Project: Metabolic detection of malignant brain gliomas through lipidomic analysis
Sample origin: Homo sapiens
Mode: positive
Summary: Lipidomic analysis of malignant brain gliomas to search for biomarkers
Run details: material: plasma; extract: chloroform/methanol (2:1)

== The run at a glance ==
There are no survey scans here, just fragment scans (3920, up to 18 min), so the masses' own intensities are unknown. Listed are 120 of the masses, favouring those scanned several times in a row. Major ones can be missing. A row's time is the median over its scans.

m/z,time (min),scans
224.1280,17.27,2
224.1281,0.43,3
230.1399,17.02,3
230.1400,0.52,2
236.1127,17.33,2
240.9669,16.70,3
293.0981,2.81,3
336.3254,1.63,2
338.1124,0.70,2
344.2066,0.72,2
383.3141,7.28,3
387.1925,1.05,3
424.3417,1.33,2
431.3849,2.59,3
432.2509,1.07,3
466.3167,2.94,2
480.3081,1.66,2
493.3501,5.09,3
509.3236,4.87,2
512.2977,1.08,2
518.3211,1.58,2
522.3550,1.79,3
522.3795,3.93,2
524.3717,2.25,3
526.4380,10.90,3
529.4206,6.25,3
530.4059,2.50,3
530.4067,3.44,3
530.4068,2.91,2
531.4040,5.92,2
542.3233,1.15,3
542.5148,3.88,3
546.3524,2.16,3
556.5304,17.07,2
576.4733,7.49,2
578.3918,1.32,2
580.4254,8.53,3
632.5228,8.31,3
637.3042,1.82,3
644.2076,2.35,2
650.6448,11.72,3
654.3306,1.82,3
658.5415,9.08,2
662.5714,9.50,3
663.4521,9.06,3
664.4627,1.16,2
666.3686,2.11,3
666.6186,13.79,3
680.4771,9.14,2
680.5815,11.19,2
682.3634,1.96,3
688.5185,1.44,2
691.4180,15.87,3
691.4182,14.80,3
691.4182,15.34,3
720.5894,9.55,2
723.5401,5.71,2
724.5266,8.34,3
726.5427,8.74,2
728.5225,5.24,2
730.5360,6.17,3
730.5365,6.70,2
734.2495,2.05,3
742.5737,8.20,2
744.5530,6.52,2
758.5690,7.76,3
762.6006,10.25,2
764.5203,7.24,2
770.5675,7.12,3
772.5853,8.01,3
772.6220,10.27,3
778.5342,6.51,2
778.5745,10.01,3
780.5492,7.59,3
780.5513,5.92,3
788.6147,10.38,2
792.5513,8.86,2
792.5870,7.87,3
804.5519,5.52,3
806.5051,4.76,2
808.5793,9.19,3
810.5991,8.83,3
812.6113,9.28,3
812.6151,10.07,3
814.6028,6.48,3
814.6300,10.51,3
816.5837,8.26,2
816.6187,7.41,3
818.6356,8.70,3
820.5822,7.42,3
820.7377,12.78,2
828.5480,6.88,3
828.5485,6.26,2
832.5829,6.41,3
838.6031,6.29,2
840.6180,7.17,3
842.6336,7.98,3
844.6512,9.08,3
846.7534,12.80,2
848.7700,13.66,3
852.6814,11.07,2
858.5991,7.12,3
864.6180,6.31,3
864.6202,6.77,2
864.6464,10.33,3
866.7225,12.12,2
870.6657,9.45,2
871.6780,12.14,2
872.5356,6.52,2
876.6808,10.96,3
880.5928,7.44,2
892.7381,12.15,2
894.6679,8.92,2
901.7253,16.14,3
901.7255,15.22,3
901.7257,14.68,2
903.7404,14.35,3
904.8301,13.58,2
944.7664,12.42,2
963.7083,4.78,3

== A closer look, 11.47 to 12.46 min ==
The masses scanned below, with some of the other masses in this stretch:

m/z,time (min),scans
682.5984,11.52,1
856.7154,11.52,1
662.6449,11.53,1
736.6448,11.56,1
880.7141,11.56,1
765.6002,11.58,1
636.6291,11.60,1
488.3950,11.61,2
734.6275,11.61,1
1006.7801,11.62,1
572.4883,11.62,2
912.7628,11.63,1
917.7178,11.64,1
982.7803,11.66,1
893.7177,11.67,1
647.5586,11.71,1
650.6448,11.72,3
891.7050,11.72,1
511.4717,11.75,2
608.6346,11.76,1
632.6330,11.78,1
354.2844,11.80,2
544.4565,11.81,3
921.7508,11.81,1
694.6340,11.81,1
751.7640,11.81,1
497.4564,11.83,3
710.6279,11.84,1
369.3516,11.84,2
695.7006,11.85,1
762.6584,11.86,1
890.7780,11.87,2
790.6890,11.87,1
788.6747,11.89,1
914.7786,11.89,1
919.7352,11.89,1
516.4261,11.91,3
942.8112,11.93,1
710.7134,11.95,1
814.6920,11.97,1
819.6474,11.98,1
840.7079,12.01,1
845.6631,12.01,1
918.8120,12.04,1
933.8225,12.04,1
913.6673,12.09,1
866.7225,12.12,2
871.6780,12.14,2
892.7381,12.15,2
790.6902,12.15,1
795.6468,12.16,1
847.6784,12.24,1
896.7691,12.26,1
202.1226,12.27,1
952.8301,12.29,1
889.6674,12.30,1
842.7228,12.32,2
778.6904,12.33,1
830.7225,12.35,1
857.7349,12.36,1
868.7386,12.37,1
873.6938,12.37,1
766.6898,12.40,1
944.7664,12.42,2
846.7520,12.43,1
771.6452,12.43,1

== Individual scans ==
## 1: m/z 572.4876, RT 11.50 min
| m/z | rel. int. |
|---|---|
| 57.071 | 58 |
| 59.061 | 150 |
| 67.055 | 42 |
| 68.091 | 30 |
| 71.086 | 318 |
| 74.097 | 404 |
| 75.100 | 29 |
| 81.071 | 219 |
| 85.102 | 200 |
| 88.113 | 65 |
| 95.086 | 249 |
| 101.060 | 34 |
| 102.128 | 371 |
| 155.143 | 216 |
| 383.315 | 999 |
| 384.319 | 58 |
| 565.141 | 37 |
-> The ion is C33H66NO6+. Likely class: Glycerolipids.
Annotated peaks:
- 383.315 = C23H43O4+
- 155.143 = C10H19O+
- 95.086 = C7H11+
- 85.102 = C6H13+
- 81.071 = C6H9+
- 71.086 = C5H11+
- 67.055 = C5H7+
- 57.071 = C4H9+

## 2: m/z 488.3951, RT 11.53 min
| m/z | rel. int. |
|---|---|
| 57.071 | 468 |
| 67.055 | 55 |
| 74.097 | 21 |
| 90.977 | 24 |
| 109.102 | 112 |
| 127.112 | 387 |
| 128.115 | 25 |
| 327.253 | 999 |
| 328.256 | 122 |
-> Ion formula probably C27H54NO6+.
Annotated peaks:
- 327.253 = C19H35O4+
- 127.112 = C8H15O+
- 109.102 = C8H13+
- 67.055 = C5H7+
- 57.071 = C4H9+

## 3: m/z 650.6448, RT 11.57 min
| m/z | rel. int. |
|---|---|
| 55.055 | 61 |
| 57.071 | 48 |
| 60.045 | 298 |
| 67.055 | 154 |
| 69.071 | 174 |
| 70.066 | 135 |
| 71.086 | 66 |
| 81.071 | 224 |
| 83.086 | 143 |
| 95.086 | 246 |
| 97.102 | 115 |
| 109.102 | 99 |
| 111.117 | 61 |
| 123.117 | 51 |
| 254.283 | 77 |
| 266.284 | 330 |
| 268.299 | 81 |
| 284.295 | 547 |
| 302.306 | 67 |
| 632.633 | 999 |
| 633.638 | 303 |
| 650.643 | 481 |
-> The ion is C42H84NO3+.
Annotated peaks:
- 650.643 = C42H84NO3+ precursor
- 632.633 = C42H82NO2+ (H2O lost)
- 302.306 = C18H40NO2+
- 284.295 = C18H38NO+
- 266.284 = C18H36N+
- 123.117 = C9H15+
- 111.117 = C8H15+
- 109.102 = C8H13+
- 97.102 = C7H13+
- 95.086 = C7H11+
- 83.086 = C6H11+
- 81.071 = C6H9+
- 71.086 = C5H11+
- 70.066 = C4H8N+
- 69.071 = C5H9+
- 67.055 = C5H7+
- 60.045 = C2H6NO+
- 57.071 = C4H9+
- 55.055 = C4H7+

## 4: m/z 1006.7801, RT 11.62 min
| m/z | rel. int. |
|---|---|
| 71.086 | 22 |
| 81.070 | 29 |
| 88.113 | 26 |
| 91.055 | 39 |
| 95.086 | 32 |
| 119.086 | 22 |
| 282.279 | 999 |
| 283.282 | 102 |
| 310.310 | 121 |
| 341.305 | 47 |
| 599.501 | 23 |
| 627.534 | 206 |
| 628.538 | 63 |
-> C59H109NO9P+; most likely C59H108NO9P as [M+H]+. No structure assigned.
Annotated peaks:
- 627.534 = C41H71O4+
- 341.305 = C21H41O3+
- 310.310 = C20H40NO+
- 282.279 = C18H36NO+
Ranked candidates for C59H108NO9P [M+H]+:
- CCCCCC=CCC=CCC=CCC=CCCCC(=O)OC(COC(=O)CCCCCCCCCCCCCCCCC)COP(=O)(O)OCCNC(=O)CCCCCCCCCCCCCCC (0.22)
- CCCCCC=CCC=CCC=CCC=CCCCC(=O)OCC(COP(=O)(O)OCCNC(=O)CCCCCCCCCCCCCCC)OC(=O)CCCCCCCCCCCCCCCCC (0.21)
- something else (0.57)

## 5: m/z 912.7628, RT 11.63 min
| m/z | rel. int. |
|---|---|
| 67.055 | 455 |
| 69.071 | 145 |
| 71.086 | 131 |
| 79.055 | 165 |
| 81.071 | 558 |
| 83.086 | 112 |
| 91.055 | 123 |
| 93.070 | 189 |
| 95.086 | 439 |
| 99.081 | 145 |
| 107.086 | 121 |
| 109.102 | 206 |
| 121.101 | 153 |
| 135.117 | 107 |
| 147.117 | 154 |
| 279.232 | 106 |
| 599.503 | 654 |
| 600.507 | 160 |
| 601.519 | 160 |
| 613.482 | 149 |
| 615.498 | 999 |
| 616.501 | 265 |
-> Ion formula probably C57H102NO7+.
Annotated peaks:
- 615.498 = C39H67O5+
- 613.482 = C39H65O5+
- 601.519 = C39H69O4+
- 599.503 = C39H67O4+
- 279.232 = C18H31O2+
- 147.117 = C11H15+
- 135.117 = C10H15+
- 121.101 = C9H13+
- 109.102 = C8H13+
- 107.086 = C8H11+
- 99.081 = C6H11O+
- 95.086 = C7H11+
- 93.070 = C7H9+
- 91.055 = C7H7+
- 83.086 = C6H11+
- 81.071 = C6H9+
- 79.055 = C6H7+
- 71.086 = C5H11+
- 69.071 = C5H9+
- 67.055 = C5H7+

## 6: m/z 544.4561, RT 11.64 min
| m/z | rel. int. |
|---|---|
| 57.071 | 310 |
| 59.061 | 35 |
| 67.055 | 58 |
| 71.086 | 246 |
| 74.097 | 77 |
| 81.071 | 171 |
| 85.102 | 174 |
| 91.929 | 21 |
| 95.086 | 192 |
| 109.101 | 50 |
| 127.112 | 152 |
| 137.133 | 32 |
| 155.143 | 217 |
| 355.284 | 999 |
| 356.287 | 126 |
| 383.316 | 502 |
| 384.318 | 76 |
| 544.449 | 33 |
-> The ion is C31H62NO6+. Likely class: Glycerolipids.
Annotated peaks:
- 383.316 = C23H43O4+
- 355.284 = C21H39O4+
- 155.143 = C10H19O+
- 127.112 = C8H15O+
- 109.101 = C8H13+
- 95.086 = C7H11+
- 85.102 = C6H13+
- 81.071 = C6H9+
- 71.086 = C5H11+
- 67.055 = C5H7+
- 57.071 = C4H9+

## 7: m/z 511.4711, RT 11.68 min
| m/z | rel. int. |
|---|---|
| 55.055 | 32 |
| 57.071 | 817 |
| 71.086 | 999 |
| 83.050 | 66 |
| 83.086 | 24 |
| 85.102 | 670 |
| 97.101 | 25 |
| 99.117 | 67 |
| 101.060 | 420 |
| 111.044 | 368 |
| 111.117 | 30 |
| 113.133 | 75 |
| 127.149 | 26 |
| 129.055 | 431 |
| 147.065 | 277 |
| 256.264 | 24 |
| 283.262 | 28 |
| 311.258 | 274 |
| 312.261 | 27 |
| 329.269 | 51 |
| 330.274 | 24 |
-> The ion is C32H63O4+. Likely class: Fatty Acyls.
Annotated peaks:
- 329.269 = C19H37O4+
- 311.258 = C19H35O3+
- 147.065 = C6H11O4+
- 129.055 = C6H9O3+
- 113.133 = C8H17+
- 111.044 = C6H7O2+
- 101.060 = C5H9O2+
- 99.117 = C7H15+
- 85.102 = C6H13+
- 83.050 = C5H7O+
- 71.086 = C5H11+
- 57.071 = C4H9+

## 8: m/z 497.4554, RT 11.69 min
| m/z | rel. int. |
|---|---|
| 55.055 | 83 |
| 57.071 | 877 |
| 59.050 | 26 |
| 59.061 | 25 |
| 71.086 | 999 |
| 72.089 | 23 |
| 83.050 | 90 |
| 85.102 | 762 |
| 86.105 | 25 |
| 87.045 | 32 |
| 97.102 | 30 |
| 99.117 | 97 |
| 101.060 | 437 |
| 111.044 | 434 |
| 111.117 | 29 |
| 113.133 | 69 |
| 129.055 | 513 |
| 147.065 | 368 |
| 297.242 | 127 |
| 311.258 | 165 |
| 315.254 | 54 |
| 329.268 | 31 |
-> The ion is C31H61O4+.
Annotated peaks:
- 315.254 = C18H35O4+
- 311.258 = C19H35O3+
- 297.242 = C18H33O3+
- 147.065 = C6H11O4+
- 129.055 = C6H9O3+
- 113.133 = C8H17+
- 111.044 = C6H7O2+
- 101.060 = C5H9O2+
- 99.117 = C7H15+
- 85.102 = C6H13+
- 83.050 = C5H7O+
- 71.086 = C5H11+
- 57.071 = C4H9+
- 55.055 = C4H7+

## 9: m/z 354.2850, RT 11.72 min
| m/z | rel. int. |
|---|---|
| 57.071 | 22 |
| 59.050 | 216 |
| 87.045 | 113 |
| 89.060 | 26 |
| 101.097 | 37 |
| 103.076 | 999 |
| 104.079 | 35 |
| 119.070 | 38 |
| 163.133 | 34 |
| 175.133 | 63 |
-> C17H40NO6+; most likely C17H36O6 as [M+NH4]+. No structure assigned. Likely class: Organooxygen compounds.
Annotated peaks:
- 175.133 = C9H19O3+
- 103.076 = C5H11O2+
- 87.045 = C4H7O2+
- 59.050 = C3H7O+
Ranked candidates for C17H36O6 [M+NH4]+:
- CCCCOCCOCCOCOCCOCCOCCCC (0.42)
- something else (0.58)

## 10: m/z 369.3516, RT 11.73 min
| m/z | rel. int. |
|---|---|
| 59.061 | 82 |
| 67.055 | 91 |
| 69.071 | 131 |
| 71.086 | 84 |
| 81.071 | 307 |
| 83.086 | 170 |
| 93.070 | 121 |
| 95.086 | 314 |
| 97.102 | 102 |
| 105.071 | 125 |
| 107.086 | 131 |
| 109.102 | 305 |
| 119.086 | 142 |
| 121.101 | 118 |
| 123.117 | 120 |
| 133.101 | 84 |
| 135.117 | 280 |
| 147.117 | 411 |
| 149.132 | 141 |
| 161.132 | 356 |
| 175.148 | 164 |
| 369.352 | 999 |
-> The ion is C27H45+. Likely class: Steroids and steroid derivatives.
Annotated peaks:
- 369.352 = C27H45+ precursor
- 175.148 = C13H19+
- 161.132 = C12H17+
- 149.132 = C11H17+
- 147.117 = C11H15+
- 135.117 = C10H15+
- 133.101 = C10H13+
- 123.117 = C9H15+
- 121.101 = C9H13+
- 119.086 = C9H11+
- 109.102 = C8H13+
- 107.086 = C8H11+
- 105.071 = C8H9+
- 97.102 = C7H13+
- 95.086 = C7H11+
- 93.070 = C7H9+
- 83.086 = C6H11+
- 81.071 = C6H9+
- 71.086 = C5H11+
- 69.071 = C5H9+
- 67.055 = C5H7+

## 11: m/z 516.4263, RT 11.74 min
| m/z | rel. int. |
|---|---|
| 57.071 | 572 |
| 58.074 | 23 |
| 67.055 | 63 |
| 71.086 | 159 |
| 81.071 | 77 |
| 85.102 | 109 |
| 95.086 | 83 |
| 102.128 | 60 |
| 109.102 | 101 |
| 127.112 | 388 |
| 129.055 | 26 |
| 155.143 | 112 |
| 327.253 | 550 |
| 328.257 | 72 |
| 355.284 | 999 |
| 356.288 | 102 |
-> The ion is C29H58NO6+. Likely class: Glycerolipids.
Annotated peaks:
- 355.284 = C21H39O4+
- 327.253 = C19H35O4+
- 155.143 = C10H19O+
- 127.112 = C8H15O+
- 109.102 = C8H13+
- 95.086 = C7H11+
- 85.102 = C6H13+
- 81.071 = C6H9+
- 71.086 = C5H11+
- 67.055 = C5H7+
- 57.071 = C4H9+

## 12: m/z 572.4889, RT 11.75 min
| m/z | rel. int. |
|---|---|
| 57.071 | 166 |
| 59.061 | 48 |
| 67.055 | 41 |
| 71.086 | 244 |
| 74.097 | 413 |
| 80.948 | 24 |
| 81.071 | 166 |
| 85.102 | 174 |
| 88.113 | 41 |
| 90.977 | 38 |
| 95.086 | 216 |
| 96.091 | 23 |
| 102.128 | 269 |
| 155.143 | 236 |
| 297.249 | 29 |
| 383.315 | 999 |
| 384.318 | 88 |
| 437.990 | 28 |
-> The ion is C33H66NO6+.
Annotated peaks:
- 383.315 = C23H43O4+
- 155.143 = C10H19O+
- 95.086 = C7H11+
- 85.102 = C6H13+
- 81.071 = C6H9+
- 71.086 = C5H11+
- 67.055 = C5H7+
- 57.071 = C4H9+

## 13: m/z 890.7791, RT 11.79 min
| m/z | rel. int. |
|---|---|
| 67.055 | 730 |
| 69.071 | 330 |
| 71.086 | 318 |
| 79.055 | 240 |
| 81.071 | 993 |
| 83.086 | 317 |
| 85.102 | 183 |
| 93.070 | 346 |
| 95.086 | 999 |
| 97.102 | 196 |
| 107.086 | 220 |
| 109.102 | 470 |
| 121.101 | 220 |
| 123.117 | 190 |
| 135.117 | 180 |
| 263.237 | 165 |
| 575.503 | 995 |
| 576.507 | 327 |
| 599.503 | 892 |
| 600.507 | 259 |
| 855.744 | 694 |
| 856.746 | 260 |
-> The ion is C55H104NO7+.
Annotated peaks:
- 855.744 = C55H99O6+ (H2O + NH3 lost)
- 575.503 = C37H67O4+
- 263.237 = C18H31O+
- 135.117 = C10H15+
- 123.117 = C9H15+
- 121.101 = C9H13+
- 109.102 = C8H13+
- 107.086 = C8H11+
- 97.102 = C7H13+
- 95.086 = C7H11+
- 93.070 = C7H9+
- 85.102 = C6H13+
- 83.086 = C6H11+
- 81.071 = C6H9+
- 79.055 = C6H7+
- 71.086 = C5H11+
- 69.071 = C5H9+
- 67.055 = C5H7+

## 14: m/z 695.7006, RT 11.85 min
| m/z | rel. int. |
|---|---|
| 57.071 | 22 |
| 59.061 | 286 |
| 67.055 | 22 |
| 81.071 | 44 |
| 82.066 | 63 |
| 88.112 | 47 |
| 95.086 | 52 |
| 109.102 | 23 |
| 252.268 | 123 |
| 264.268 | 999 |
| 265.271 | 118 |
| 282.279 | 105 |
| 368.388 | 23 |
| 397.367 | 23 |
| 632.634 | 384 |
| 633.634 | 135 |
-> C44H91N2O3+; most likely C44H87NO3 as [M+NH4]+. No structure assigned.
Annotated peaks:
- 633.634 = C41H81N2O2+
- 632.634 = C42H82NO2+
- 282.279 = C18H36NO+
- 264.268 = C18H34N+
- 252.268 = C17H34N+
- 95.086 = C7H11+
- 88.112 = C5H14N+
- 82.066 = C5H8N+
- 81.071 = C6H9+
- 59.061 = C2H7N2+

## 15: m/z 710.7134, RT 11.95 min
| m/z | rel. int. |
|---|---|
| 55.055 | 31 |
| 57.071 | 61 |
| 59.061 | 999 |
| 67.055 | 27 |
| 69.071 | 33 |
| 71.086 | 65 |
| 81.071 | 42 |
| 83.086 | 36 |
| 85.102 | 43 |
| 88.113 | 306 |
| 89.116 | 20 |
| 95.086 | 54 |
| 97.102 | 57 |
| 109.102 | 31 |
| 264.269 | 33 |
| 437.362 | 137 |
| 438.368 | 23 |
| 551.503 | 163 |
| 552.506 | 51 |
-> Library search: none. No confident formula. Fragments with one fitting formula: 97.102 C7H13+, 95.086 C7H11+, 88.113 C5H14N+, 71.086 C5H11+, 59.061 C2H7N2+, 57.071 C4H9+.

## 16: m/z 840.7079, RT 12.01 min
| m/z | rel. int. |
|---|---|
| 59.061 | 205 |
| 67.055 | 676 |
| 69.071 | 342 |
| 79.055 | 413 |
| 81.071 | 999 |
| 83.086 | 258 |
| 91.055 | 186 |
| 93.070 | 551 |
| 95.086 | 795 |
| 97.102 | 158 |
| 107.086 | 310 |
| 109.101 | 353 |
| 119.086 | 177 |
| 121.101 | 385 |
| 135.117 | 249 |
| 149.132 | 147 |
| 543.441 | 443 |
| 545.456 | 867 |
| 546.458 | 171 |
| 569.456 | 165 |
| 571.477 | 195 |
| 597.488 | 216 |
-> [M+NH4]+ of TG 50:6, C53H90O6 (rule-based lipid annotation).
Annotated peaks:
- 597.488 = C39H65O4+
- 571.477 = C37H63O4+
- 569.456 = C37H61O4+
- 545.456 = C35H61O4+
- 543.441 = C35H59O4+
- 149.132 = C11H17+
- 135.117 = C10H15+
- 121.101 = C9H13+
- 119.086 = C9H11+
- 109.101 = C8H13+
- 107.086 = C8H11+
- 97.102 = C7H13+
- 95.086 = C7H11+
- 93.070 = C7H9+
- 91.055 = C7H7+
- 83.086 = C6H11+
- 81.071 = C6H9+
- 79.055 = C6H7+
- 69.071 = C5H9+
- 67.055 = C5H7+

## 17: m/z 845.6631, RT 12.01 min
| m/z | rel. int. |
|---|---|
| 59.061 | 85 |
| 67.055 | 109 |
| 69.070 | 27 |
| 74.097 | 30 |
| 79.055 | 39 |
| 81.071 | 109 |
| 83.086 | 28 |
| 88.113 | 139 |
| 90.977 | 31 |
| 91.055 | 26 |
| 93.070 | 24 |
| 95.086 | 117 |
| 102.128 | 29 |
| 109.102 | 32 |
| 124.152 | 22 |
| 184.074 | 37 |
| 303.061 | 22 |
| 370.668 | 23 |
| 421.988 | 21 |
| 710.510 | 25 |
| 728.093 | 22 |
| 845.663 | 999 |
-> Elutes with scan 16, and the two masses fit one molecule, C53H90O6, as [M+NH4]+ there and [M+Na]+ here. So this ion is probably C53H90NaO6+.
Annotated peaks:
- 845.663 = C53H90NaO6+ precursor
- 109.102 = C8H13+
- 95.086 = C7H11+
- 93.070 = C7H9+
- 91.055 = C7H7+
- 83.086 = C6H11+
- 81.071 = C6H9+
- 79.055 = C6H7+
- 69.070 = C5H9+
- 67.055 = C5H7+

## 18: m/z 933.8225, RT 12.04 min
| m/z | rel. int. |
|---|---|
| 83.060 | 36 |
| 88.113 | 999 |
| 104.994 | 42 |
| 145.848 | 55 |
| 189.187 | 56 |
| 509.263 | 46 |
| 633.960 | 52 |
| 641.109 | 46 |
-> Ion formula probably C57H109N2O7+. Another ion of the same compound would help confirm this.
Annotated peaks:
- 88.113 = C5H14N+

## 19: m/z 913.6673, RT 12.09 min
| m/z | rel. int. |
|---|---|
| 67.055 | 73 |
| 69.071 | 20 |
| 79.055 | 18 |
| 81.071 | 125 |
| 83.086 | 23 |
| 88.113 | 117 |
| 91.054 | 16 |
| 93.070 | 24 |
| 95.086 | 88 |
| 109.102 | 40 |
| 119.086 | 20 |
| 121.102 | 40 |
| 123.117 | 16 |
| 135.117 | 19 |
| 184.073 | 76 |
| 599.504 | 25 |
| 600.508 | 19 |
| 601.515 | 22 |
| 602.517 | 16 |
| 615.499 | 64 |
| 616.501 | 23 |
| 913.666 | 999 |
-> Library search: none. No confident formula. Fragments with one fitting formula: 135.117 C10H15+, 123.117 C9H15+, 121.102 C9H13+, 119.086 C9H11+, 109.102 C8H13+, 95.086 C7H11+, 93.070 C7H9+, 91.054 C7H7+, 88.113 C5H14N+, 83.086 C6H11+, 81.071 C6H9+, 79.055 C6H7+, 69.071 C5H9+, 67.055 C5H7+.

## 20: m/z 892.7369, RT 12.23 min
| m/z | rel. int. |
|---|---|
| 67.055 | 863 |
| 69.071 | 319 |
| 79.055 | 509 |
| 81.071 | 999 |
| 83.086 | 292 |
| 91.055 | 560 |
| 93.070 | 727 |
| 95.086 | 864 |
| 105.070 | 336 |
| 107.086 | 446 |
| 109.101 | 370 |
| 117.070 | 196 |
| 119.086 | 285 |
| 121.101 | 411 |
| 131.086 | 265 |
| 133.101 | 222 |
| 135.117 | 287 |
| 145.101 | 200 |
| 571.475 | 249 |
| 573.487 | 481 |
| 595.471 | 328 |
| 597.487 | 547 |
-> Level 3: TG 54:8 | C57H94O6 | [M+NH4]+.
Annotated peaks:
- 597.487 = C39H65O4+
- 595.471 = C39H63O4+
- 573.487 = C37H65O4+
- 571.475 = C37H63O4+
- 145.101 = C11H13+
- 135.117 = C10H15+
- 133.101 = C10H13+
- 131.086 = C10H11+
- 121.101 = C9H13+
- 119.086 = C9H11+
- 117.070 = C9H9+
- 109.101 = C8H13+
- 107.086 = C8H11+
- 105.070 = C8H9+
- 95.086 = C7H11+
- 93.070 = C7H9+
- 91.055 = C7H7+
- 83.086 = C6H11+
- 81.071 = C6H9+
- 79.055 = C6H7+
- 69.071 = C5H9+
- 67.055 = C5H7+

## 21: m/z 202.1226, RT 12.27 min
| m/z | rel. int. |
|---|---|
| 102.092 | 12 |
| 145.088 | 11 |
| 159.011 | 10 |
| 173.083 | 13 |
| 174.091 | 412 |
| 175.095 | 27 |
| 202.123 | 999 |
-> [M+H]+ of C13H15NO; best candidate, uncertain: 6-ethoxy-2,4-dimethylquinoline, CCOc1ccc2nc(C)cc(C)c2c1.
Annotated peaks:
- 202.123 = C13H16NO+ precursor
- 174.091 = C11H12NO+ (C2H4 lost)
Ranked candidates for C13H15NO [M+H]+:
- 6-ethoxy-2,4-dimethylquinoline, CCOc1ccc2nc(C)cc(C)c2c1 (0.66)
- something else (0.34)

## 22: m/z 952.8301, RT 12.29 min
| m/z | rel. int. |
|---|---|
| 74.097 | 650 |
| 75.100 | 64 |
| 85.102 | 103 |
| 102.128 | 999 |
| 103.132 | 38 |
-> Ion formula probably C61H110NO6+.
Annotated peaks:
- 85.102 = C6H13+

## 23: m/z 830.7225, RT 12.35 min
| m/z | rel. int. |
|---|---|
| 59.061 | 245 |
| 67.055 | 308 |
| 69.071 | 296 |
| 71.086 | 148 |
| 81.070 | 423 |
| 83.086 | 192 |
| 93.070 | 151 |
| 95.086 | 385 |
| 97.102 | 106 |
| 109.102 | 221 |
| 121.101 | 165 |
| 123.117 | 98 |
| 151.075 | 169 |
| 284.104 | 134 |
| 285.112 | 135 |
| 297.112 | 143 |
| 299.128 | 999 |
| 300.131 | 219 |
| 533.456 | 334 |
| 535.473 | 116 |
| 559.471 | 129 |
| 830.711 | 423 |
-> C52H96NO6+; most likely C52H92O6 as [M+NH4]+. No structure assigned.
Annotated peaks:
- 559.471 = C36H63O4+
- 535.473 = C34H63O4+
- 533.456 = C34H61O4+
- 299.128 = C18H19O4+
- 285.112 = C17H17O4+
- 151.075 = C9H11O2+
- 123.117 = C9H15+
- 121.101 = C9H13+
- 109.102 = C8H13+
- 97.102 = C7H13+
- 95.086 = C7H11+
- 93.070 = C7H9+
- 83.086 = C6H11+
- 81.070 = C6H9+
- 71.086 = C5H11+
- 69.071 = C5H9+
- 67.055 = C5H7+

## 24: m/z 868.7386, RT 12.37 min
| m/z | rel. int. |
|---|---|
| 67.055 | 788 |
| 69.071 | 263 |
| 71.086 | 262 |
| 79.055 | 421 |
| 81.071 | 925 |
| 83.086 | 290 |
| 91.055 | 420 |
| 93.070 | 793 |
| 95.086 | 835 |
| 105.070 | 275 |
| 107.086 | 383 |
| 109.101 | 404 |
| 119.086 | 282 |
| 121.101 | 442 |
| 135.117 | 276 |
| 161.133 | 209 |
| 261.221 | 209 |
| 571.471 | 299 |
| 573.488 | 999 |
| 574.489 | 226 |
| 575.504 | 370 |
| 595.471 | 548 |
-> triacylglycerol; TG 52:6; C55H94O6; [M+NH4]+.
Annotated peaks:
- 595.471 = C39H63O4+
- 575.504 = C37H67O4+
- 573.488 = C37H65O4+
- 571.471 = C37H63O4+
- 261.221 = C18H29O+
- 161.133 = C12H17+
- 135.117 = C10H15+
- 121.101 = C9H13+
- 119.086 = C9H11+
- 109.101 = C8H13+
- 107.086 = C8H11+
- 105.070 = C8H9+
- 95.086 = C7H11+
- 93.070 = C7H9+
- 91.055 = C7H7+
- 83.086 = C6H11+
- 81.071 = C6H9+
- 79.055 = C6H7+
- 71.086 = C5H11+
- 69.071 = C5H9+
- 67.055 = C5H7+

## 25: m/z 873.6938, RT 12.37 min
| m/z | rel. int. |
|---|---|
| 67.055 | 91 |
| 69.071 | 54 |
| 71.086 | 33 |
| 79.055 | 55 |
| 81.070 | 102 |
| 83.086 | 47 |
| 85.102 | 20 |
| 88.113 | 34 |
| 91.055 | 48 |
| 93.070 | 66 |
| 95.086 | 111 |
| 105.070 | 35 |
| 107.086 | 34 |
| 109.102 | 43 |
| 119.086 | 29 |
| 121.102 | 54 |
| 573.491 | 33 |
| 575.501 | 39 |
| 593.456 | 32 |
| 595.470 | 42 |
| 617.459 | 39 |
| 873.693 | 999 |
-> Comes out with scan 24, and the two masses fit one molecule, C55H94O6, as [M+NH4]+ there and [M+Na]+ here. That would make the ion C55H94NaO6+.
Annotated peaks:
- 873.693 = C55H94NaO6+ precursor
- 617.459 = C39H62NaO4+
- 595.470 = C37H64NaO4+
- 575.501 = C35H68NaO4+
- 121.102 = C9H13+
- 119.086 = C9H11+
- 109.102 = C8H13+
- 107.086 = C8H11+
- 105.070 = C8H9+
- 95.086 = C7H11+
- 93.070 = C7H9+
- 91.055 = C7H7+
- 85.102 = C6H13+
- 83.086 = C6H11+
- 81.070 = C6H9+
- 79.055 = C6H7+
- 71.086 = C5H11+
- 69.071 = C5H9+
- 67.055 = C5H7+

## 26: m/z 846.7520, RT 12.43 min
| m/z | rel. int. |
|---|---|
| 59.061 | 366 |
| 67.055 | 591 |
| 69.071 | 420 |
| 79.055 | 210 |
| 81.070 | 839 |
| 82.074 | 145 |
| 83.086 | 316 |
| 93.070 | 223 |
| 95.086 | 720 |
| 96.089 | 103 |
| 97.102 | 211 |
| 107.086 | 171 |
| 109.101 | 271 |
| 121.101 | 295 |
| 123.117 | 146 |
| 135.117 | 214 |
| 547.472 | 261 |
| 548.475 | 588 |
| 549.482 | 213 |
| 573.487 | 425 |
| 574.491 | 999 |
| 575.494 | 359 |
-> Ion formula probably C53H100NO6+.
Annotated peaks:
- 573.487 = C37H65O4+
- 547.472 = C35H63O4+
- 135.117 = C10H15+
- 123.117 = C9H15+
- 121.101 = C9H13+
- 109.101 = C8H13+
- 107.086 = C8H11+
- 97.102 = C7H13+
- 95.086 = C7H11+
- 93.070 = C7H9+
- 83.086 = C6H11+
- 81.070 = C6H9+
- 79.055 = C6H7+
- 69.071 = C5H9+
- 67.055 = C5H7+

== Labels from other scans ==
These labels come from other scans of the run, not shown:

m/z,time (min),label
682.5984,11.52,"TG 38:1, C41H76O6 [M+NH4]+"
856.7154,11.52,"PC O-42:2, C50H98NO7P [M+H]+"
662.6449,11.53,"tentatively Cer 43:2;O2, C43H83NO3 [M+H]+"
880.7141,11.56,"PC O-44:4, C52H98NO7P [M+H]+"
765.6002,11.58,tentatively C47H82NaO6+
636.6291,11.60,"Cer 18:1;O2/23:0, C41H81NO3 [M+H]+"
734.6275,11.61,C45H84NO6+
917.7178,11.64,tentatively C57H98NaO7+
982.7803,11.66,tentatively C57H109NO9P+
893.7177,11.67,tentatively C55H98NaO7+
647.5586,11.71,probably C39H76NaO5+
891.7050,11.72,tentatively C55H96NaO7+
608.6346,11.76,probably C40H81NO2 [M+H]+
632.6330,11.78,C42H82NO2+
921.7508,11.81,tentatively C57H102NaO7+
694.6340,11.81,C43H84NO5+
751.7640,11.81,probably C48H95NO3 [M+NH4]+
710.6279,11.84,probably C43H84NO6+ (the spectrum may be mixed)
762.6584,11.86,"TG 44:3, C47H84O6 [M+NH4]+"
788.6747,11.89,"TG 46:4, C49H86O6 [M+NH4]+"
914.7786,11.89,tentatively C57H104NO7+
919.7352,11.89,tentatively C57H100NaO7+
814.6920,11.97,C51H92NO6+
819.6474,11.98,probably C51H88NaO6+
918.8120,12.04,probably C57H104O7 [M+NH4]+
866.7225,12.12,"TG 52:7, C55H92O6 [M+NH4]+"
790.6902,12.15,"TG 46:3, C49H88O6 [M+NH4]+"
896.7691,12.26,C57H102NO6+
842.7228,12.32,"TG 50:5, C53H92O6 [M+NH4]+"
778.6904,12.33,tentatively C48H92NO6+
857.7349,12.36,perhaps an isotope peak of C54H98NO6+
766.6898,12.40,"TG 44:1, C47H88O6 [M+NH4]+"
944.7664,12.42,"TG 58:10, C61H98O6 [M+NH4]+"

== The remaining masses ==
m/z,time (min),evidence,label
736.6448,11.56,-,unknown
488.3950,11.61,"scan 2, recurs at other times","tentatively C27H54NO6+ (perhaps background, or a peak's tail)"
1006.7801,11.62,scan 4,probably C59H108NO9P [M+H]+
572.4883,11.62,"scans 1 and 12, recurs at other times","C33H66NO6+ (perhaps background, or a peak's tail)"
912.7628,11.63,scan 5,tentatively C57H102NO7+
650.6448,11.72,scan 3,C42H84NO3+
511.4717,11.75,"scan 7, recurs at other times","C32H63O4+ (perhaps background, or a peak's tail)"
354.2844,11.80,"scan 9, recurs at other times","probably C17H36O6 [M+NH4]+ (perhaps background, or a peak's tail)"
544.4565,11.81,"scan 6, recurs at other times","C31H62NO6+ (perhaps background, or a peak's tail)"
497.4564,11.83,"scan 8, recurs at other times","C31H61O4+ (perhaps background, or a peak's tail)"
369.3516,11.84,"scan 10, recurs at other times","C27H45+ (perhaps background, or a peak's tail)"
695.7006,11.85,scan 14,probably C44H87NO3 [M+NH4]+
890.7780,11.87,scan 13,C55H104NO7+
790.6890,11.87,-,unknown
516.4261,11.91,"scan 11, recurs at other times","C29H58NO6+ (perhaps background, or a peak's tail)"
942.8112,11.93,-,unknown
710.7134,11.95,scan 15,unknown
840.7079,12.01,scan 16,"TG 50:6, C53H90O6 [M+NH4]+"
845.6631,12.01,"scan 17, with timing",probably [M+Na]+ of the molecule that gives 840.7079 (TG 50:6)
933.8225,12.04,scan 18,tentatively C57H109N2O7+
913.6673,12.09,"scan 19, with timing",probably [M+K]+ of the molecule that gives 892.7381 (TG 54:8)
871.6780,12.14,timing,probably [M+Na]+ of the molecule that gives 866.7225 (TG 52:7)
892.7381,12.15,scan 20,"TG 54:8, C57H94O6 [M+NH4]+"
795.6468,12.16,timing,probably [M+Na]+ of the molecule that gives 790.6902 (TG 46:3)
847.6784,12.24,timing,probably [M+Na]+ of the molecule that gives 842.7228 (TG 50:5)
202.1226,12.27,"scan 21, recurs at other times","tentatively 6-ethoxy-2,4-dimethylquinoline, C13H15NO [M+H]+ (perhaps background, or a peak's tail)"
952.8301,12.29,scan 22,tentatively C61H110NO6+
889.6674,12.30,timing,probably [M+K]+ of the molecule that gives 868.7386 (TG 52:6)
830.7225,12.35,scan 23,probably C52H92O6 [M+NH4]+
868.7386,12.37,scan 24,"TG 52:6, C55H94O6 [M+NH4]+"
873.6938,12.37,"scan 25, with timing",probably [M+Na]+ of the molecule that gives 868.7386 (TG 52:6)
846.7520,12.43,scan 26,tentatively C53H100NO6+
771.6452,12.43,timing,probably [M+Na]+ of the molecule that gives 766.6898 (TG 44:1)

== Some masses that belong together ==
- At 12.01 min, 2 masses probably come from one molecule, TG 50:6 (C53H90O6): 840.7079 [M+NH4]+ and 845.6631 [M+Na]+.
- At 12.12 min, 2 masses probably come from one molecule, TG 52:7 (C55H92O6): 866.7225 [M+NH4]+ and 871.6780 [M+Na]+.
- At 12.15 min, 2 masses probably come from one molecule, TG 54:8 (C57H94O6): 892.7381 [M+NH4]+ and 913.6673 [M+K]+.
- At 12.15 min, 2 masses probably come from one molecule, TG 46:3 (C49H88O6): 790.6902 [M+NH4]+ and 795.6468 [M+Na]+.
- At 12.32 min, 2 masses probably come from one molecule, TG 50:5 (C53H92O6): 842.7228 [M+NH4]+ and 847.6784 [M+Na]+.
- At 12.37 min, 3 masses probably come from one molecule, TG 52:6 (C55H94O6): 868.7386 [M+NH4]+, 873.6938 [M+Na]+ and 889.6674 [M+K]+.
- At 12.40 min, 2 masses probably come from one molecule, TG 44:1 (C47H88O6): 766.6898 [M+NH4]+ and 771.6452 [M+Na]+.